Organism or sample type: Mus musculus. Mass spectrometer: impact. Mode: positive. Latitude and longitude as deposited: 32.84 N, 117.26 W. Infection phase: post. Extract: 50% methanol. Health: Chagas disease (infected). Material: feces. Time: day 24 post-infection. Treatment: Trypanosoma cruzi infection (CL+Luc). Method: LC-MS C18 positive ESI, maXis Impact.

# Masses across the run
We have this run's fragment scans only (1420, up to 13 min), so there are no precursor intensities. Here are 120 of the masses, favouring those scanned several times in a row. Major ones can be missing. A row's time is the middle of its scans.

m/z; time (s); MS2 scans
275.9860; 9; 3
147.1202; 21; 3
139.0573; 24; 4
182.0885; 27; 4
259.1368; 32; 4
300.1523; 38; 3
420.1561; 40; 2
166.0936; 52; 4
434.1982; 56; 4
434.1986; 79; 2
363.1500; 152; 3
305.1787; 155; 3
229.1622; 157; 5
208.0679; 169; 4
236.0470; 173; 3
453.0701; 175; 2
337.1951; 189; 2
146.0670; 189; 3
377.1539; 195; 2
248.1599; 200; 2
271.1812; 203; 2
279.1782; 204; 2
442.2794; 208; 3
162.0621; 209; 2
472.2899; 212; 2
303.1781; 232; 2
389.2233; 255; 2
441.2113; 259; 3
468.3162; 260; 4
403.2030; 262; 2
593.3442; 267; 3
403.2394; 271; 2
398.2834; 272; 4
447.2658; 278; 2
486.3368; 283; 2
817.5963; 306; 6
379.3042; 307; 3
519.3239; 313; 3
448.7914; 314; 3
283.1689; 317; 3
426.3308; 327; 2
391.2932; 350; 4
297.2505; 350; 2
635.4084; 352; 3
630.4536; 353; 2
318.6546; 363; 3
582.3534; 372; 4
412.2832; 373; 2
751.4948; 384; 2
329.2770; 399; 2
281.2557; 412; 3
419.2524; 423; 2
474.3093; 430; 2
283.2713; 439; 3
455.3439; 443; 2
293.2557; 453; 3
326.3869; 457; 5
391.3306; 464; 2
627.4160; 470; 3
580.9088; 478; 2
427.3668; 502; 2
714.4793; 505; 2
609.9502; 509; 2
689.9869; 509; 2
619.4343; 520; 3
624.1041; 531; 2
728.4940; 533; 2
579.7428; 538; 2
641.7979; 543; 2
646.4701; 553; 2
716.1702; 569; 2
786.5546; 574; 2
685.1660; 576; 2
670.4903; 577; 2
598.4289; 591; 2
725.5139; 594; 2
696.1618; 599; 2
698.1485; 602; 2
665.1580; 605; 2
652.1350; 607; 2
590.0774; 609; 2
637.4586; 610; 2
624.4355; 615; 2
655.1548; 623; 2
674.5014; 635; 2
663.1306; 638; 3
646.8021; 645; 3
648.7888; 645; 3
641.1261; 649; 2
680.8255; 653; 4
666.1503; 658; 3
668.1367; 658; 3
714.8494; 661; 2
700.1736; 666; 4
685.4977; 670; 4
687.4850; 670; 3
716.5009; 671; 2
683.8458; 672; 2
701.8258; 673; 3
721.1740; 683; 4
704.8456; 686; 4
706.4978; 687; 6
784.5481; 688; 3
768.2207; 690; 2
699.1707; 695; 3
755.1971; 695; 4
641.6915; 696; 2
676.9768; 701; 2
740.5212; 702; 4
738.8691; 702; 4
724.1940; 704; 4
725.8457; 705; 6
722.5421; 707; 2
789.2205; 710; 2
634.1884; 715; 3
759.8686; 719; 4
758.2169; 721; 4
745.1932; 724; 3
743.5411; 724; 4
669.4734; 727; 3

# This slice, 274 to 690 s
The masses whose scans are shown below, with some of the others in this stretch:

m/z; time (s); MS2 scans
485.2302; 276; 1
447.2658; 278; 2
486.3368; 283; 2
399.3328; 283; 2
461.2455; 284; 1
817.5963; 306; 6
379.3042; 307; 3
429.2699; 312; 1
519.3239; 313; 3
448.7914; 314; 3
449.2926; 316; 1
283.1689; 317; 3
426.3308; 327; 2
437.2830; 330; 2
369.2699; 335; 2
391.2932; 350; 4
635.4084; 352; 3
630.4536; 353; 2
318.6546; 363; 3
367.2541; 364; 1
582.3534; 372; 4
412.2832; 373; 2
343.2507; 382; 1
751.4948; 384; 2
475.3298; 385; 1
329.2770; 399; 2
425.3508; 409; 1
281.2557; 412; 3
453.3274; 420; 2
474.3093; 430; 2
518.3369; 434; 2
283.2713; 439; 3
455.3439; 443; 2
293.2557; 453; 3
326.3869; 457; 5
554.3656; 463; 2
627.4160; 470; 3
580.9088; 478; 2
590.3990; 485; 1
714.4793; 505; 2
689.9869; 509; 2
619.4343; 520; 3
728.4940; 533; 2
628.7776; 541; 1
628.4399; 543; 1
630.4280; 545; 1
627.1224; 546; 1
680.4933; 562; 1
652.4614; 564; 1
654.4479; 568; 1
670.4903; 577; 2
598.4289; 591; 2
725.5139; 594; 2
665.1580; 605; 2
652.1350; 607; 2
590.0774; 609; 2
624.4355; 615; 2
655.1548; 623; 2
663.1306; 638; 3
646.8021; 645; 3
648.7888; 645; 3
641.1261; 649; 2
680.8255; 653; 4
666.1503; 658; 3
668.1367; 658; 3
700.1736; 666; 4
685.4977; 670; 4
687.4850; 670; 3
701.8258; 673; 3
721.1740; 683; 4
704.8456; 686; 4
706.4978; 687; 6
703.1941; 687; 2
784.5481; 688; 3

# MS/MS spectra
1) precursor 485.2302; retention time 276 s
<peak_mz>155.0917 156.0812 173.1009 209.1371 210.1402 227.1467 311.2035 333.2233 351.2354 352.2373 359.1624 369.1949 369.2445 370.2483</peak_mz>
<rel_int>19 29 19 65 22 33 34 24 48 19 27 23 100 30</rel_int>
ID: Best ion formula, uncertain: C24H38O8P+. Much of the strong signal is not assigned to this ion.

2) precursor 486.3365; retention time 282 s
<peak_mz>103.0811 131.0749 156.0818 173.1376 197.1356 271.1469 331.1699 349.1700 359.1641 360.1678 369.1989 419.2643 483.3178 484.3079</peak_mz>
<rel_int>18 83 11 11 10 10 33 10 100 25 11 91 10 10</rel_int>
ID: Small ions: 156.0818 C11H10N+. Formula: undetermined. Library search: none.

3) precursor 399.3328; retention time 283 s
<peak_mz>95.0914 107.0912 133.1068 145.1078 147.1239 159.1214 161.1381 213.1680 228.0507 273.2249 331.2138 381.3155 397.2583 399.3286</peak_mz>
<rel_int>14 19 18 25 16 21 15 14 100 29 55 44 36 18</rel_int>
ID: Small ions: 147.1239 C5H15N4O+, 145.1078 C5H13N4O+. Formula: undetermined. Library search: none.

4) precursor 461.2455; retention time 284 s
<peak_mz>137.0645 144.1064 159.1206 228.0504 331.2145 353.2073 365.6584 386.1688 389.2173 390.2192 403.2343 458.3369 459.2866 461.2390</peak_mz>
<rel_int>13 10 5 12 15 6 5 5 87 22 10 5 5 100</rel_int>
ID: Ranked ion formulas (unconfirmed): C20H37N4O6S+, score 0.26. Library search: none.

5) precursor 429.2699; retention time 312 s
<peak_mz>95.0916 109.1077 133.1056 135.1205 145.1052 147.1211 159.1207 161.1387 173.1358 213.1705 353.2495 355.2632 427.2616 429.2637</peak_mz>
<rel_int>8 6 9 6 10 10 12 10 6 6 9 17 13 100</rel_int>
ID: Best ion formula, uncertain: C26H37O5+. This scan alone may not settle the call.

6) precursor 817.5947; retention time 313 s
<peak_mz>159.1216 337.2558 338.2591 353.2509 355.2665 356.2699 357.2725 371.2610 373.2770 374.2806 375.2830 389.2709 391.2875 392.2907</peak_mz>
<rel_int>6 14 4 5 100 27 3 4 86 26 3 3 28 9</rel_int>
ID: Ion formula C48H81O10+; adduct and structure open. This scan alone may not settle the call. Confidence 0.92.
Annotated peaks: 337.2558 C24H33O+; 353.2509 C24H33O2+; 355.2665 C24H35O2+; 371.2610 C24H35O3+; 373.2770 C24H37O3+; 391.2875 C24H39O4+

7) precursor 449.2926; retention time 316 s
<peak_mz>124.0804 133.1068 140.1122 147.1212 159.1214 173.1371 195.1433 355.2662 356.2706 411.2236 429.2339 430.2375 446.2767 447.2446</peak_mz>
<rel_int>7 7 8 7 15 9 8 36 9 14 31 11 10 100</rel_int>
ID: Best ion formula, uncertain: C24H42NaO6+. Another ion of the same compound would help confirm this. Much of the strong signal is not assigned to this ion.

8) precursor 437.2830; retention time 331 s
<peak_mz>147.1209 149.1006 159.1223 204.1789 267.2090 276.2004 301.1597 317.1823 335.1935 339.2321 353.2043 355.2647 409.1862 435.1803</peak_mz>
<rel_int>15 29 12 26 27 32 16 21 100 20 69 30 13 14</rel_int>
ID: Best ion formula, uncertain: C27H42KO2+. Another ion of the same compound would help confirm this. Much of the strong signal is not assigned to this ion.

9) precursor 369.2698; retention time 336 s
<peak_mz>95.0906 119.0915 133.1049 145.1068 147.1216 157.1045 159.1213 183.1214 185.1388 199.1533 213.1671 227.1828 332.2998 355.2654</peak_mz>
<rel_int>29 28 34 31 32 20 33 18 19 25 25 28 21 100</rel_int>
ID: Ranked ion formulas (unconfirmed): C19H37N4OS+, score 0.14. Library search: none.

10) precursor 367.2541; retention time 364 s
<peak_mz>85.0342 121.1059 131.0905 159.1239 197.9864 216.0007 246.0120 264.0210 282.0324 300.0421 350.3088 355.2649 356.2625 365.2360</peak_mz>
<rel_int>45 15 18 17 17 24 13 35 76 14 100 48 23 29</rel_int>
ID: Small ions: 159.1239 C6H15N4O+. Formula: undetermined. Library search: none.

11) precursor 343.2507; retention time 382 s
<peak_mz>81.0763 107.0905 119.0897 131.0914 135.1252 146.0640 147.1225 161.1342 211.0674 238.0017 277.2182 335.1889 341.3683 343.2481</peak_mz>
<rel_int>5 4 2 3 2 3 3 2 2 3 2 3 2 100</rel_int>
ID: Ion formula C19H35O5+; adduct and structure open. This scan alone may not settle the call.

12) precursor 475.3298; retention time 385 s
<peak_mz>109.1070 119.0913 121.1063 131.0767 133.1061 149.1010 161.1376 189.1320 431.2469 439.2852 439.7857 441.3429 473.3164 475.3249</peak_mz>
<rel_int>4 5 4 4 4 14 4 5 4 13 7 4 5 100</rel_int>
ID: Losses from the precursor: H2S to 441.3429. Formula: undetermined. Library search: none.

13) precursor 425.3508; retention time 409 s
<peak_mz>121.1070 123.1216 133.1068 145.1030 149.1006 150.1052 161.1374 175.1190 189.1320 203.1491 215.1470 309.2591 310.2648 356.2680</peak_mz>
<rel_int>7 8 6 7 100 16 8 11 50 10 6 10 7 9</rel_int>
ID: Small ions: 145.1030 C11H13+. Formula: undetermined. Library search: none.

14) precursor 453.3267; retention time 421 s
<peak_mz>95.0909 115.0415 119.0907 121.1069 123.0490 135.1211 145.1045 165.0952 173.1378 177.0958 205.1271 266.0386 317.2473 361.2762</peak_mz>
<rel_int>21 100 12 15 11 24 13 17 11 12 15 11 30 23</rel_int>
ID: Formula: undetermined. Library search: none.

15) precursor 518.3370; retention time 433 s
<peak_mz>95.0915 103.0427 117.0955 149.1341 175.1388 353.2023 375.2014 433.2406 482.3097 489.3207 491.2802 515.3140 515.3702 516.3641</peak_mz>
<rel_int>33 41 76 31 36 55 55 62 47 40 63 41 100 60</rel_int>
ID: Small ions: 149.1341 C11H17+. Formula: undetermined. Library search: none.

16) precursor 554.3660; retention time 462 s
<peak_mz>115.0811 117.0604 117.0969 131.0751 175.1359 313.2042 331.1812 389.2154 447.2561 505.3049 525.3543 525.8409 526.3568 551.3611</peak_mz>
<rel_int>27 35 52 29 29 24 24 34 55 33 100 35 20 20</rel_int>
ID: Formula: undetermined. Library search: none.

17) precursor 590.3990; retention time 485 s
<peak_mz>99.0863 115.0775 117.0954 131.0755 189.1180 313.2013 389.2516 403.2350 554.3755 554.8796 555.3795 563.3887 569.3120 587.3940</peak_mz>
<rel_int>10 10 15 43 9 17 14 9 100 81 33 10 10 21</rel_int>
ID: Losses from the precursor: HCN to 563.3887, 2 H2O to 554.3755. Small ions: 115.0775 C6H11O2+. Formula: undetermined. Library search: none.

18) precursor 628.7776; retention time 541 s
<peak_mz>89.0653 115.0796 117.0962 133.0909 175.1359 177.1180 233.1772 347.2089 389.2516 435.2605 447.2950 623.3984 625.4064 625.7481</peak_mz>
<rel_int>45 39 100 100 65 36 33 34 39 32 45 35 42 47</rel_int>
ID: Likely siloxane background ion. This scan alone may not settle the call. Confidence 0.93.

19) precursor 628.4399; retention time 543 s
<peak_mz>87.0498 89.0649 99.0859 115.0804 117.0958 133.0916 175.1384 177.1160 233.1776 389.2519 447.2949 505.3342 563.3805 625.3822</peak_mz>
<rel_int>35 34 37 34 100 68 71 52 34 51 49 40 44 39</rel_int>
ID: Likely siloxane background ion. This scan alone may not settle the call. Confidence 0.93.

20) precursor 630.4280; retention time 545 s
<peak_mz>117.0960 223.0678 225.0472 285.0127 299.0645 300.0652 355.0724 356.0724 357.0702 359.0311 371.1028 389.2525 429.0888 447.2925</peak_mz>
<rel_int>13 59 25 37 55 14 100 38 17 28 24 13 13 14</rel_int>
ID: Likely siloxane background ion. Confidence 0.95.

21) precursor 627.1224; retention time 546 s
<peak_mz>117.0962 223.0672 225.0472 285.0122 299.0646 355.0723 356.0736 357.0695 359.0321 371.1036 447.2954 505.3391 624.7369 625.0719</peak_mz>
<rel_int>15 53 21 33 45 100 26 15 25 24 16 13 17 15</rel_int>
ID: Likely siloxane background ion. Confidence 0.95.

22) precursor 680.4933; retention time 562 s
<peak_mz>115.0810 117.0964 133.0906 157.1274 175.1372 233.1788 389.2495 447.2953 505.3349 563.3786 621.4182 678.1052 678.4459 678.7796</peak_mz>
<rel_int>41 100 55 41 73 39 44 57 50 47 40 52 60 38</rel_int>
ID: Losses from the precursor: C3H9N to 621.4182. Formula: undetermined. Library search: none.

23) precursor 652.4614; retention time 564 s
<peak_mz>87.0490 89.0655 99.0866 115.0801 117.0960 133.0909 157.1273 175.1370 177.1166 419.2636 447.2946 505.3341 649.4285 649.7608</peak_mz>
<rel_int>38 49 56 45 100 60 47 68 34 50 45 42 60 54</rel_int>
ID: Formula: undetermined. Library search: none.

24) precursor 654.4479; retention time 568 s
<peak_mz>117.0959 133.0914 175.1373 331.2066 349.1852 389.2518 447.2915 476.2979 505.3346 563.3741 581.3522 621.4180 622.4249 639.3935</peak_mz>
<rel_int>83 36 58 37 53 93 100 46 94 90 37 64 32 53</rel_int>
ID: Losses from the precursor: CH4O to 622.4249. Formula: undetermined. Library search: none.

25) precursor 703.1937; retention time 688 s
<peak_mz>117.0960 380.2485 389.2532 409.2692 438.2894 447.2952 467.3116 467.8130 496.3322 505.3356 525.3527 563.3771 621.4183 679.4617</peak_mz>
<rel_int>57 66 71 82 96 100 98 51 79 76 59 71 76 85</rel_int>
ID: Formula: undetermined. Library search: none.

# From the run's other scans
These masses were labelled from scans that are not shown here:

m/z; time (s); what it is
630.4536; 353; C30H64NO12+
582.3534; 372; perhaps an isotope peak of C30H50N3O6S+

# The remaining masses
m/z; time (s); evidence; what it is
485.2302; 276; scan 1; tentatively C24H38O8P+ (the spectrum may be mixed)
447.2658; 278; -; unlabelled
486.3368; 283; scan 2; unlabelled
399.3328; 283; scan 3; unlabelled
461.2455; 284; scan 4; unlabelled
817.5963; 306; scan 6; probably C48H81O10+
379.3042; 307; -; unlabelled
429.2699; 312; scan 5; tentatively C26H37O5+
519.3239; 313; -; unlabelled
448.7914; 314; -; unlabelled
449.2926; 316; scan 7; tentatively C24H42NaO6+ (the spectrum may be mixed)
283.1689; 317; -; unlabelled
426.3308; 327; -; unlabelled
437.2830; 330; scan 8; tentatively C27H42KO2+ (the spectrum may be mixed)
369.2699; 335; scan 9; unlabelled
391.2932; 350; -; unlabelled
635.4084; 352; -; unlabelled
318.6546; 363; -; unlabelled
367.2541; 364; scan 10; unlabelled
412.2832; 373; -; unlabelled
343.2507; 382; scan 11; probably C19H35O5+
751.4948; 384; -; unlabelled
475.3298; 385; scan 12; unlabelled
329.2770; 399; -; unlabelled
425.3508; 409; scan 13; unlabelled
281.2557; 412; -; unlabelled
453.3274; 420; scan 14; unlabelled
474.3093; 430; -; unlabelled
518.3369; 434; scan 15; unlabelled
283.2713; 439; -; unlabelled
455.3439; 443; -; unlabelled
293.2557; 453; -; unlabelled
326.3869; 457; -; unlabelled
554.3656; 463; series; likely a PEG-type polymer or detergent, in a series with steps of C2H4O
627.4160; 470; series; likely a PEG-type polymer or detergent, in a series with steps of C2H4O
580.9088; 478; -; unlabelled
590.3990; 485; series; likely a PEG-type polymer or detergent, in a series with steps of C2H4O
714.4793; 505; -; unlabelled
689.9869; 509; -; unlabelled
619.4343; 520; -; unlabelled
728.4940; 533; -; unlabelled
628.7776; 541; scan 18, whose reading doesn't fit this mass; likely a PEG-type polymer or detergent, in a series with steps of C2H4O
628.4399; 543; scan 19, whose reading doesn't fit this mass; unlabelled
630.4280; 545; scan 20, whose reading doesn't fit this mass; unlabelled
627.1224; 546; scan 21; probably a siloxane background ion
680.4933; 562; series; likely a PEG-type polymer or detergent, in a series with steps of C2H4O
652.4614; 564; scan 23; unlabelled
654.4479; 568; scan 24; unlabelled
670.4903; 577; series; likely a PEG-type polymer or detergent, in a series with steps of C2H4O
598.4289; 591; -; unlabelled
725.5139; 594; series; likely a PEG-type polymer or detergent, in a series with steps of C2H4O
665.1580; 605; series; likely a PEG-type polymer or detergent, in a series with steps of C2H4O
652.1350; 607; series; likely a PEG-type polymer or detergent, in a series with steps of C2H4O
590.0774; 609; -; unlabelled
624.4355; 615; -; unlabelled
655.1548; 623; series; likely a PEG-type polymer or detergent, in a series with steps of C2H4O
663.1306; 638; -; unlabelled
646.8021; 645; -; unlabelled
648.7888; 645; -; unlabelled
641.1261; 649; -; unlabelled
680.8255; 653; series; likely a PEG-type polymer or detergent, in a series with steps of C2H4O
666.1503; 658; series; likely a PEG-type polymer or detergent, in a series with steps of C2H4O
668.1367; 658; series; likely a PEG-type polymer or detergent, in a series with steps of C2H4O
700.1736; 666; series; likely a PEG-type polymer or detergent, in a series with steps of C2H4O
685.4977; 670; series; likely a PEG-type polymer or detergent, in a series with steps of C2H4O
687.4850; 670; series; likely a PEG-type polymer or detergent, in a series with steps of C2H4O
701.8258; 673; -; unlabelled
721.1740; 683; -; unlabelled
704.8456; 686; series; likely a PEG-type polymer or detergent, in a series with steps of C2H4O
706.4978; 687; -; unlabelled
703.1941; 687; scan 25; unlabelled
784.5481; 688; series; likely a PEG-type polymer or detergent, in a series with steps of C2H4O